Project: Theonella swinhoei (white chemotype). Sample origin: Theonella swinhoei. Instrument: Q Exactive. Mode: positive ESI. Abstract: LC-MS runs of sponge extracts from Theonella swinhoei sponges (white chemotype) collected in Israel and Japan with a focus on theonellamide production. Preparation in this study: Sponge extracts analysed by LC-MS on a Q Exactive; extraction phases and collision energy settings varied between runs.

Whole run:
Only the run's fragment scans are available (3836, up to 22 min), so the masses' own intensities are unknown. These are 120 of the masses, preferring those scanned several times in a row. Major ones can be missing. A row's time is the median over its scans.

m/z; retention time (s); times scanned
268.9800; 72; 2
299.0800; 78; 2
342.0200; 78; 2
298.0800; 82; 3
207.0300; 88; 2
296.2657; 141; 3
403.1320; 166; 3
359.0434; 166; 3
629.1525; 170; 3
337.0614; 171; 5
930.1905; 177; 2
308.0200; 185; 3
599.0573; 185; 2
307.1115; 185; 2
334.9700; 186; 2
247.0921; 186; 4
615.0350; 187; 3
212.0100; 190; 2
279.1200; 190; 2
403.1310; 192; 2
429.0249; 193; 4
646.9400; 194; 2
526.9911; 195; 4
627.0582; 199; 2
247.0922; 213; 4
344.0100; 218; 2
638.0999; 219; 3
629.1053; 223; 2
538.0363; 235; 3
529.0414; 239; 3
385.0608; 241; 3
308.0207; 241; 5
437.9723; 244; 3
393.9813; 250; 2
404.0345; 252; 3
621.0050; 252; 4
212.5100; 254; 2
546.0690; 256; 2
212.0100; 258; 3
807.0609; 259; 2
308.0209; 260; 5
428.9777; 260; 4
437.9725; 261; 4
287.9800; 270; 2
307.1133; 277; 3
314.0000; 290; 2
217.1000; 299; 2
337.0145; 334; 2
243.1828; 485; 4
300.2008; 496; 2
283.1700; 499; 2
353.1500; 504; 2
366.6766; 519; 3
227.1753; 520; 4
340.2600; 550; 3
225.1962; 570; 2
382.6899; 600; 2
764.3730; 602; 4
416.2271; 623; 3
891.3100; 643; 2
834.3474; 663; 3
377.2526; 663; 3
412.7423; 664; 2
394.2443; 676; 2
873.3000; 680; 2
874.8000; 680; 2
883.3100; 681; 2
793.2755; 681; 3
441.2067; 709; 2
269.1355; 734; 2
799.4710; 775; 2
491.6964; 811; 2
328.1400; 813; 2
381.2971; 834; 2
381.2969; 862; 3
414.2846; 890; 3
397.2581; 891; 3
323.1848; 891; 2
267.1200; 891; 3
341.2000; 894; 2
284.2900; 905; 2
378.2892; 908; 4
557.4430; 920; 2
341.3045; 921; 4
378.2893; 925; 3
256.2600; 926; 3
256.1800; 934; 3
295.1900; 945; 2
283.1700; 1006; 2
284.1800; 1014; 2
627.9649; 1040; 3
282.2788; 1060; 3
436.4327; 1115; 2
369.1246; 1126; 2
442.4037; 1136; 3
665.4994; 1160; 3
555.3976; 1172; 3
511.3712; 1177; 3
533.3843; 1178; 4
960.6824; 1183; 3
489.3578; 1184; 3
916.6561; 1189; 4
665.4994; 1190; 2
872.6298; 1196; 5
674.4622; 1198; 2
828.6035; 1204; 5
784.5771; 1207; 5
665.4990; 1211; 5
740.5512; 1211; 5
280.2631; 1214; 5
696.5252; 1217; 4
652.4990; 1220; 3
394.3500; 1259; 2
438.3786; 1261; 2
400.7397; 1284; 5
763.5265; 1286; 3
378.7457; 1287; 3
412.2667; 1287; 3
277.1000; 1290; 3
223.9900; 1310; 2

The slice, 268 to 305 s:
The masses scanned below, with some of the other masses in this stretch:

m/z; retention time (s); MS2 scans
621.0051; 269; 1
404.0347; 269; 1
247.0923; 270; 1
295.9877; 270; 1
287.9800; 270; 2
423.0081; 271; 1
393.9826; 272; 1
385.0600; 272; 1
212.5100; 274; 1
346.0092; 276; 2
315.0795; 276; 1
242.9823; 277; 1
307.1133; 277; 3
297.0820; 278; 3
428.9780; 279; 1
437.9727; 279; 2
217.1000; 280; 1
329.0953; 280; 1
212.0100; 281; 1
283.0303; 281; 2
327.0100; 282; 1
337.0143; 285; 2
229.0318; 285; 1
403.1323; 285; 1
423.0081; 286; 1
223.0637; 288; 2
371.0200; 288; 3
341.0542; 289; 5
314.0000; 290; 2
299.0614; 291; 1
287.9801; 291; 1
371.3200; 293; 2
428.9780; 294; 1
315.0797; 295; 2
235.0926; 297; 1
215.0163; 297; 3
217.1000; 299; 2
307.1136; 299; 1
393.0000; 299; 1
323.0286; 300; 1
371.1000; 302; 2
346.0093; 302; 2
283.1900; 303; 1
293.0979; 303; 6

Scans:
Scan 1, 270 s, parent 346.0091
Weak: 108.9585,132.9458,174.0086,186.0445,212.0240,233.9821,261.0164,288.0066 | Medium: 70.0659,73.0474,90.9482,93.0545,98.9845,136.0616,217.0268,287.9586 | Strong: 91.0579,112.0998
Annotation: Small ions: 93.0545 C3H9O3+, 70.0659 C4H8N+. Commonly read as 70.0659 (proline immonium), though other structures fit.

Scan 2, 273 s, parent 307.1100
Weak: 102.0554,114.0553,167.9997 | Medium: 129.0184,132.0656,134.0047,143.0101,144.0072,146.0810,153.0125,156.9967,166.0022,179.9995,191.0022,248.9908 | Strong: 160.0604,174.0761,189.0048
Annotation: Small ions: 132.0656 C5H10NO3+, 114.0553 C5H8NO2+, 102.0554 C4H8NO2+.

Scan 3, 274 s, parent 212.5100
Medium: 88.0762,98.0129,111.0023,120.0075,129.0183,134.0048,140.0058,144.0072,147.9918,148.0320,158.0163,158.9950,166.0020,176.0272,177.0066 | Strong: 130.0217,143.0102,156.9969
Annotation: No annotation.

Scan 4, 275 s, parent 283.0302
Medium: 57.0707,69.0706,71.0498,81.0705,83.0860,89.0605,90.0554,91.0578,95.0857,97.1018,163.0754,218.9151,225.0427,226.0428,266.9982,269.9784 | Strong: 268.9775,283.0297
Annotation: Small ions: 81.0705 C6H9+, 71.0498 C4H7O+, 69.0706 C5H9+.

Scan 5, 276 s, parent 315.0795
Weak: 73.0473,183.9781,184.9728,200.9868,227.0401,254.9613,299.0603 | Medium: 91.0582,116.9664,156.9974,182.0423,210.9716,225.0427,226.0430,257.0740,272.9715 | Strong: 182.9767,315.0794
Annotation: The ion is C10H16N2NaO8+. Another ion of the same compound would help confirm this.

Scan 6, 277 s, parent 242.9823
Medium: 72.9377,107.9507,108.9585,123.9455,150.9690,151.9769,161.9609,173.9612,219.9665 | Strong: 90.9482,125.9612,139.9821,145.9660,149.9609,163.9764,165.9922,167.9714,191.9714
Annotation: Likely inorganic or metal-containing ion.

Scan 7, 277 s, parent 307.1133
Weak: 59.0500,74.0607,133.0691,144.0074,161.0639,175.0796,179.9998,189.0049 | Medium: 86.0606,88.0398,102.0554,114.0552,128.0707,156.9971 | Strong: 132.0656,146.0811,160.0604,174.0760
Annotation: Likely formula C11H18N2O8 ([M+H]+, ion C11H19N2O8+). Class: Carboxylic acids and derivatives.
Ranked candidates for C11H18N2O8 [M+H]+: CC(C(=O)O)N(CCN(CC(=O)O)CC(=O)O)CC(=O)O (0.14); COC(=O)CN(CCN(CC(=O)O)CC(=O)O)CC(=O)O (in silico) (0.04); CC(CN(CC(=O)O)CC(=O)O)N(CC(=O)O)CC(=O)O (0.03); not listed (0.79)
Peak formulas, by exact mass: 59.0500 = C3H7O+; 74.0607 = C3H8NO+; 86.0606 = C4H8NO+; 88.0398 = C3H6NO2+; 102.0554 = C4H8NO2+; 114.0552 = C5H8NO2+; 128.0707 = C6H10NO2+; 132.0656 = C5H10NO3+; 146.0811 = C6H12NO3+; 160.0604 = C6H10NO4+; 174.0760 = C7H12NO4+

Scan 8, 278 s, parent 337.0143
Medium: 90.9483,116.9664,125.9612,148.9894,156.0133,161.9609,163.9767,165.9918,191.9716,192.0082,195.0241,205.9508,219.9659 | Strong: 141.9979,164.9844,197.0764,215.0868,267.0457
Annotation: Likely metal adduct ion.

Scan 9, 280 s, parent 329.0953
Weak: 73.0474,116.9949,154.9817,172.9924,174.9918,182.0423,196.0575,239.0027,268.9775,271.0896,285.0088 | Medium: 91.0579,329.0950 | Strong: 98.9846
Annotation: Appears at about the same time as scan 7, and together they fit one molecule, C11H18N2O8, as [M+H]+ there and [M+Na]+ here. So this ion is probably C11H18N2NaO8+.

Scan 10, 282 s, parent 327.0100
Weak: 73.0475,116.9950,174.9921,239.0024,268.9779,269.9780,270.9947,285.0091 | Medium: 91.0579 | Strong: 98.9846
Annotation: Ranked ion formulas (unconfirmed): C8H9N4NaO7P+, score 0.20.

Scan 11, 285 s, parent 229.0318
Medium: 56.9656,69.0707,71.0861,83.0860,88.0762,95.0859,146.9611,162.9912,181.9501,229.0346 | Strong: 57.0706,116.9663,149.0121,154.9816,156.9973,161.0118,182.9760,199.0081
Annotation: No annotation.

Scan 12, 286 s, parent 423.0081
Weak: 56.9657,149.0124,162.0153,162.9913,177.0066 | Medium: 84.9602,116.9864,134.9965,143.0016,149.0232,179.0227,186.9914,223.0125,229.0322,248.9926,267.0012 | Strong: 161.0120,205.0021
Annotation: Likely metal adduct ion.

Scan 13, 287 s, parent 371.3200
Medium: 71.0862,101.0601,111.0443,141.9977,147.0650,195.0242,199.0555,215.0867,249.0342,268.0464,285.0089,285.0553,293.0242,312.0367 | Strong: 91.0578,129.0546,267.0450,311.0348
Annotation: Small ions: 129.0546 C6H9O3+, 111.0443 C6H7O2+, 101.0601 C5H9O2+, 71.0862 C5H11+.

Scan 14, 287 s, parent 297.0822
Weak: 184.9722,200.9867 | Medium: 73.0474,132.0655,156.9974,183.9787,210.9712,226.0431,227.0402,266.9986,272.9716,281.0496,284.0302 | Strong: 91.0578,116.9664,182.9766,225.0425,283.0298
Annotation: Small ions: 132.0655 C5H10NO3+.

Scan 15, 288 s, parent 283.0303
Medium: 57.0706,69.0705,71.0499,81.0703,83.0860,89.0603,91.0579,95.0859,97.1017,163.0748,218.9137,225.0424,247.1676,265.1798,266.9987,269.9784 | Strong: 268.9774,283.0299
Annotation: Small ions: 81.0703 C6H9+, 71.0499 C4H7O+, 69.0705 C5H9+, 57.0706 C4H9+.

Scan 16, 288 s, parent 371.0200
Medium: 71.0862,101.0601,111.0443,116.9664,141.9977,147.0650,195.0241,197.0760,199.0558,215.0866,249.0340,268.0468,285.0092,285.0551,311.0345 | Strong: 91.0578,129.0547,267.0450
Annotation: Small ions: 129.0547 C6H9O3+, 111.0443 C6H7O2+, 101.0601 C5H9O2+, 71.0862 C5H11+.

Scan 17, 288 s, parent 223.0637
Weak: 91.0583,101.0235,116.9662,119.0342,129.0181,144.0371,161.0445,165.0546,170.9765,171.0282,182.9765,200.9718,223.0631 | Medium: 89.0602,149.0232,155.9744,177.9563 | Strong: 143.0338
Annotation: Small ions: 119.0342 C4H7O4+, 89.0602 C4H9O2+.

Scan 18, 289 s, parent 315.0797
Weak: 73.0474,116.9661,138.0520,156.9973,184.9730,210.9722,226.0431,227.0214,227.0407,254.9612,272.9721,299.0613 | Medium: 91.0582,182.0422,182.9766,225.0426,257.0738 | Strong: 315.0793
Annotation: The ion is C10H16N2NaO8+. Another ion of the same compound would help confirm this.

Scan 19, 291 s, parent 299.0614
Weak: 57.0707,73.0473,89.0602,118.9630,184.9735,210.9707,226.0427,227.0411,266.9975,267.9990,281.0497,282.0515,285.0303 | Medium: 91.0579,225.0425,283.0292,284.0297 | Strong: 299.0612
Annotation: Small ions: 89.0602 C4H9O2+.

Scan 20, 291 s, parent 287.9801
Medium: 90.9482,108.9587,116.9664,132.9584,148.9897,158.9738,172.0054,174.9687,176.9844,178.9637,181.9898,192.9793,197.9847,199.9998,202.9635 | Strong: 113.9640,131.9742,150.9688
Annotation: Likely inorganic or metal-containing ion.

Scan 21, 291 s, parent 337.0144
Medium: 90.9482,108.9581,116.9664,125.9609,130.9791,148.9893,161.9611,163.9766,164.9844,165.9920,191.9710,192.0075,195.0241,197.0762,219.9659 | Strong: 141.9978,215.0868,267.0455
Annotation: Likely metal adduct ion.

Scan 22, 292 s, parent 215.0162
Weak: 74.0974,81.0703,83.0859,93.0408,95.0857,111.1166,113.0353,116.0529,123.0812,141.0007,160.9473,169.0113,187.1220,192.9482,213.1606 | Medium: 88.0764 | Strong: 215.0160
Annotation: The ion is C6H8NaO7+. Another ion of the same compound would help confirm this.

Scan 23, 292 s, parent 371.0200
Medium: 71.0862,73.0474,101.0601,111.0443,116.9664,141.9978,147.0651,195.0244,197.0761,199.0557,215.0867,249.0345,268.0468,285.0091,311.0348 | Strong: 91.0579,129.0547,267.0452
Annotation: Small ions: 129.0547 C6H9O3+, 111.0443 C6H7O2+, 101.0601 C5H9O2+, 71.0862 C5H11+.

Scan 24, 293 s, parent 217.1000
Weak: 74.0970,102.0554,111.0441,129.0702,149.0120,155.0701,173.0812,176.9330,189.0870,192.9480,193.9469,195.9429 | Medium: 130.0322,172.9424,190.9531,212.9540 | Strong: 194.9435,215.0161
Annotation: Small ions: 129.0702 C10H9+, 102.0554 C4H8NO2+.

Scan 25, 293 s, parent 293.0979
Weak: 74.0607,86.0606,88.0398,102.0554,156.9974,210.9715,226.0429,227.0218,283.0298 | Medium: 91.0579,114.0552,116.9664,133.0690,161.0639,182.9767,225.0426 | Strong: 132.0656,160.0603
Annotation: [M+H]+ of C10H16N2O8, probably EDTA, O=C(O)CN(CCN(CC(=O)O)CC(=O)O)CC(=O)O. This scan alone may not settle the call.
Ranked candidates for C10H16N2O8 [M+H]+: EDTA, O=C(O)CN(CCN(CC(=O)O)CC(=O)O)CC(=O)O (0.88); not listed (0.12)
Peak formulas, by exact mass: 86.0606 = C4H8NO+; 88.0398 = C3H6NO2+; 114.0552 = C5H8NO2+; 132.0656 = C5H10NO3+; 160.0603 = C6H10NO4+ from *CCN(CC(=O)O)CC(=O)O

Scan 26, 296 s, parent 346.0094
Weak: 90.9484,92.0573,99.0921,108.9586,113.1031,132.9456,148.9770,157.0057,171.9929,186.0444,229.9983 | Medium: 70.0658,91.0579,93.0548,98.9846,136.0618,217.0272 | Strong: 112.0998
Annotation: Small ions: 99.0921 C5H11N2+, 93.0548 C3H9O3+, 70.0658 C4H8N+. Commonly read as 70.0658 (proline immonium), though other structures fit.

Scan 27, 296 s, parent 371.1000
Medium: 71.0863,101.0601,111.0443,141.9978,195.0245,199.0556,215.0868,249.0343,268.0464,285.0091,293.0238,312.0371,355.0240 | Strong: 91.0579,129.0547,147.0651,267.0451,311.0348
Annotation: Likely metal adduct ion.

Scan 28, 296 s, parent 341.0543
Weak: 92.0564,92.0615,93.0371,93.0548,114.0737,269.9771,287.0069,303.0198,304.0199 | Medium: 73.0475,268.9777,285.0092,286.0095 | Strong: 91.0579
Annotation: Ranked ion formulas (unconfirmed): C12H13N4O6S+, score 0.19.

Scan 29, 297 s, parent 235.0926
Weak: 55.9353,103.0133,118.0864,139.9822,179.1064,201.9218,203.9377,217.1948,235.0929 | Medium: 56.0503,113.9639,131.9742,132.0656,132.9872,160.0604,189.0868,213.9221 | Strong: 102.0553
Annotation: Ion formula probably C8H15N2O6+. This spectrum alone may not be enough to confirm it.
Ranked candidates for C8H14N2O6 [M+H]+: Ethylenediaminetriacetic acid, O=C(O)CNCCN(CC(=O)O)CC(=O)O (0.50); not listed (0.50)
Peak formulas, by exact mass: 56.0503 = C3H6N+; 102.0553 = C4H8NO2+; 103.0133 = C2H3N2O3+; 118.0864 = C5H12NO2+; 132.0656 = C5H10NO3+; 160.0604 = C6H10NO4+ (C2H5NO2 lost); 189.0868 = C7H13N2O4+ (CH2O2 lost); 235.0929 = C8H15N2O6+ (precursor)

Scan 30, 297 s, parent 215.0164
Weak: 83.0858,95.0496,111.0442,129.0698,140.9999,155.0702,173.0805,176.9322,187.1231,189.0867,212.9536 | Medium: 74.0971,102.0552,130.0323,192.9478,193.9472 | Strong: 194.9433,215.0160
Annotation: The ion is C6H8NaO7+. Another ion of the same compound would help confirm this. Much of the strong signal is not assigned to this ion.

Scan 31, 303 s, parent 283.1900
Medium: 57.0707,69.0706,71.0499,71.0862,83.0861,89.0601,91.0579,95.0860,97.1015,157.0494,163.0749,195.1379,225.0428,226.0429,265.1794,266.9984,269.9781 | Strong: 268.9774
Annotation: Likely formula C16H26O4 ([M+H]+, ion C16H27O4+).
Ranked candidates for C16H26O4 [M+H]+: 5-butanoyl-2-heptyl-4-hydroxy-2,3-dihydropyran-6-one, CCCCCCCC1CC(O)=C(C(=O)CCC)C(=O)O1 (0.14); 3-(1-hydroxydecylidene)-6-methyloxane-2,4-dione, CCCCCCCCCC(O)=C1C(=O)CC(C)OC1=O (0.05); 6-undecyloxane-2,3,4-trione, CCCCCCCCCCCC1CC(=O)C(=O)C(=O)O1 (0.04); not listed (0.77)
Peak formulas, by exact mass: 57.0707 = C4H9+; 69.0706 = C5H9+; 71.0499 = C4H7O+; 71.0862 = C5H11+; 83.0861 = C6H11+; 95.0860 = C7H11+; 97.1015 = C7H13+; 157.0494 = C7H9O4+; 195.1379 = C12H19O2+ (C4H8O2 lost)

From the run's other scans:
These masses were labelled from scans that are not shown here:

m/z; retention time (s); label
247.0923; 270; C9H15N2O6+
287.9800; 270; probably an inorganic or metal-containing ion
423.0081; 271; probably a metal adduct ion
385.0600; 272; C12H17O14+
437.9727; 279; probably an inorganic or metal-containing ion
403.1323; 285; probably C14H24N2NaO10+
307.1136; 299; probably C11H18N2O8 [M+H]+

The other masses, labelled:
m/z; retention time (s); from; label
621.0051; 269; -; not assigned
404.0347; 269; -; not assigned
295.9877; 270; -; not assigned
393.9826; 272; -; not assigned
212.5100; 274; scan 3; not assigned
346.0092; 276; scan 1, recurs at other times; not assigned (perhaps background, or a peak's tail)
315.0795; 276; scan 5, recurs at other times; probably C10H16N2NaO8+ (perhaps background, or a peak's tail)
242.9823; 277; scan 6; probably an inorganic or metal-containing ion
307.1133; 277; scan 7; probably C11H18N2O8 [M+H]+
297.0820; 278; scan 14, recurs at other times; not assigned (perhaps background, or a peak's tail)
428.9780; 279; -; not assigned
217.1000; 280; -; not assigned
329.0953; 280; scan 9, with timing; probably [M+Na]+ of the molecule that gives 307.1133 (C11H18N2O8)
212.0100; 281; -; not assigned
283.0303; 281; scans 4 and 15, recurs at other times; not assigned (perhaps background, or a peak's tail)
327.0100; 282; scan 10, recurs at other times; not assigned (perhaps background, or a peak's tail)
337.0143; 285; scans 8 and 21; probably a metal adduct ion
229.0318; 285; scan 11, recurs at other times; not assigned (perhaps background, or a peak's tail)
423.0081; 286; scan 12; probably a metal adduct ion
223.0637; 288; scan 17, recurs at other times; not assigned (perhaps background, or a peak's tail)
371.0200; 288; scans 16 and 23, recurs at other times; not assigned (perhaps background, or a peak's tail)
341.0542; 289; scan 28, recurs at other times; not assigned (perhaps background, or a peak's tail)
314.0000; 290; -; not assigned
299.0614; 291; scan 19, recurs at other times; not assigned (perhaps background, or a peak's tail)
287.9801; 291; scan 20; probably an inorganic or metal-containing ion
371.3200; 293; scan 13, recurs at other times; not assigned (perhaps background, or a peak's tail)
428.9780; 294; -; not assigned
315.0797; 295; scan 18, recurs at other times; probably C10H16N2NaO8+ (perhaps background, or a peak's tail)
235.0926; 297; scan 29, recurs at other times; tentatively C8H15N2O6+ (perhaps background, or a peak's tail)
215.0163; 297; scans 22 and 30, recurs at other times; probably C6H8NaO7+ (perhaps background, or a peak's tail)
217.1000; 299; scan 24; not assigned
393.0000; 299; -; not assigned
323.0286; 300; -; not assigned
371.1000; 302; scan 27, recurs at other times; probably a metal adduct ion (perhaps background, or a peak's tail)
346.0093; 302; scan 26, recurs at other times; not assigned (perhaps background, or a peak's tail)
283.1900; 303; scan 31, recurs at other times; probably C16H26O4 [M+H]+ (perhaps background, or a peak's tail)
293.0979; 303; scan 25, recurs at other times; likely EDTA, C10H16N2O8 [M+H]+, usually a lab contaminant (perhaps background, or a peak's tail)

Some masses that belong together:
- At 277 s, 2 masses probably come from one molecule, C11H18N2O8: 307.1133 [M+H]+ and 329.0953 [M+Na]+.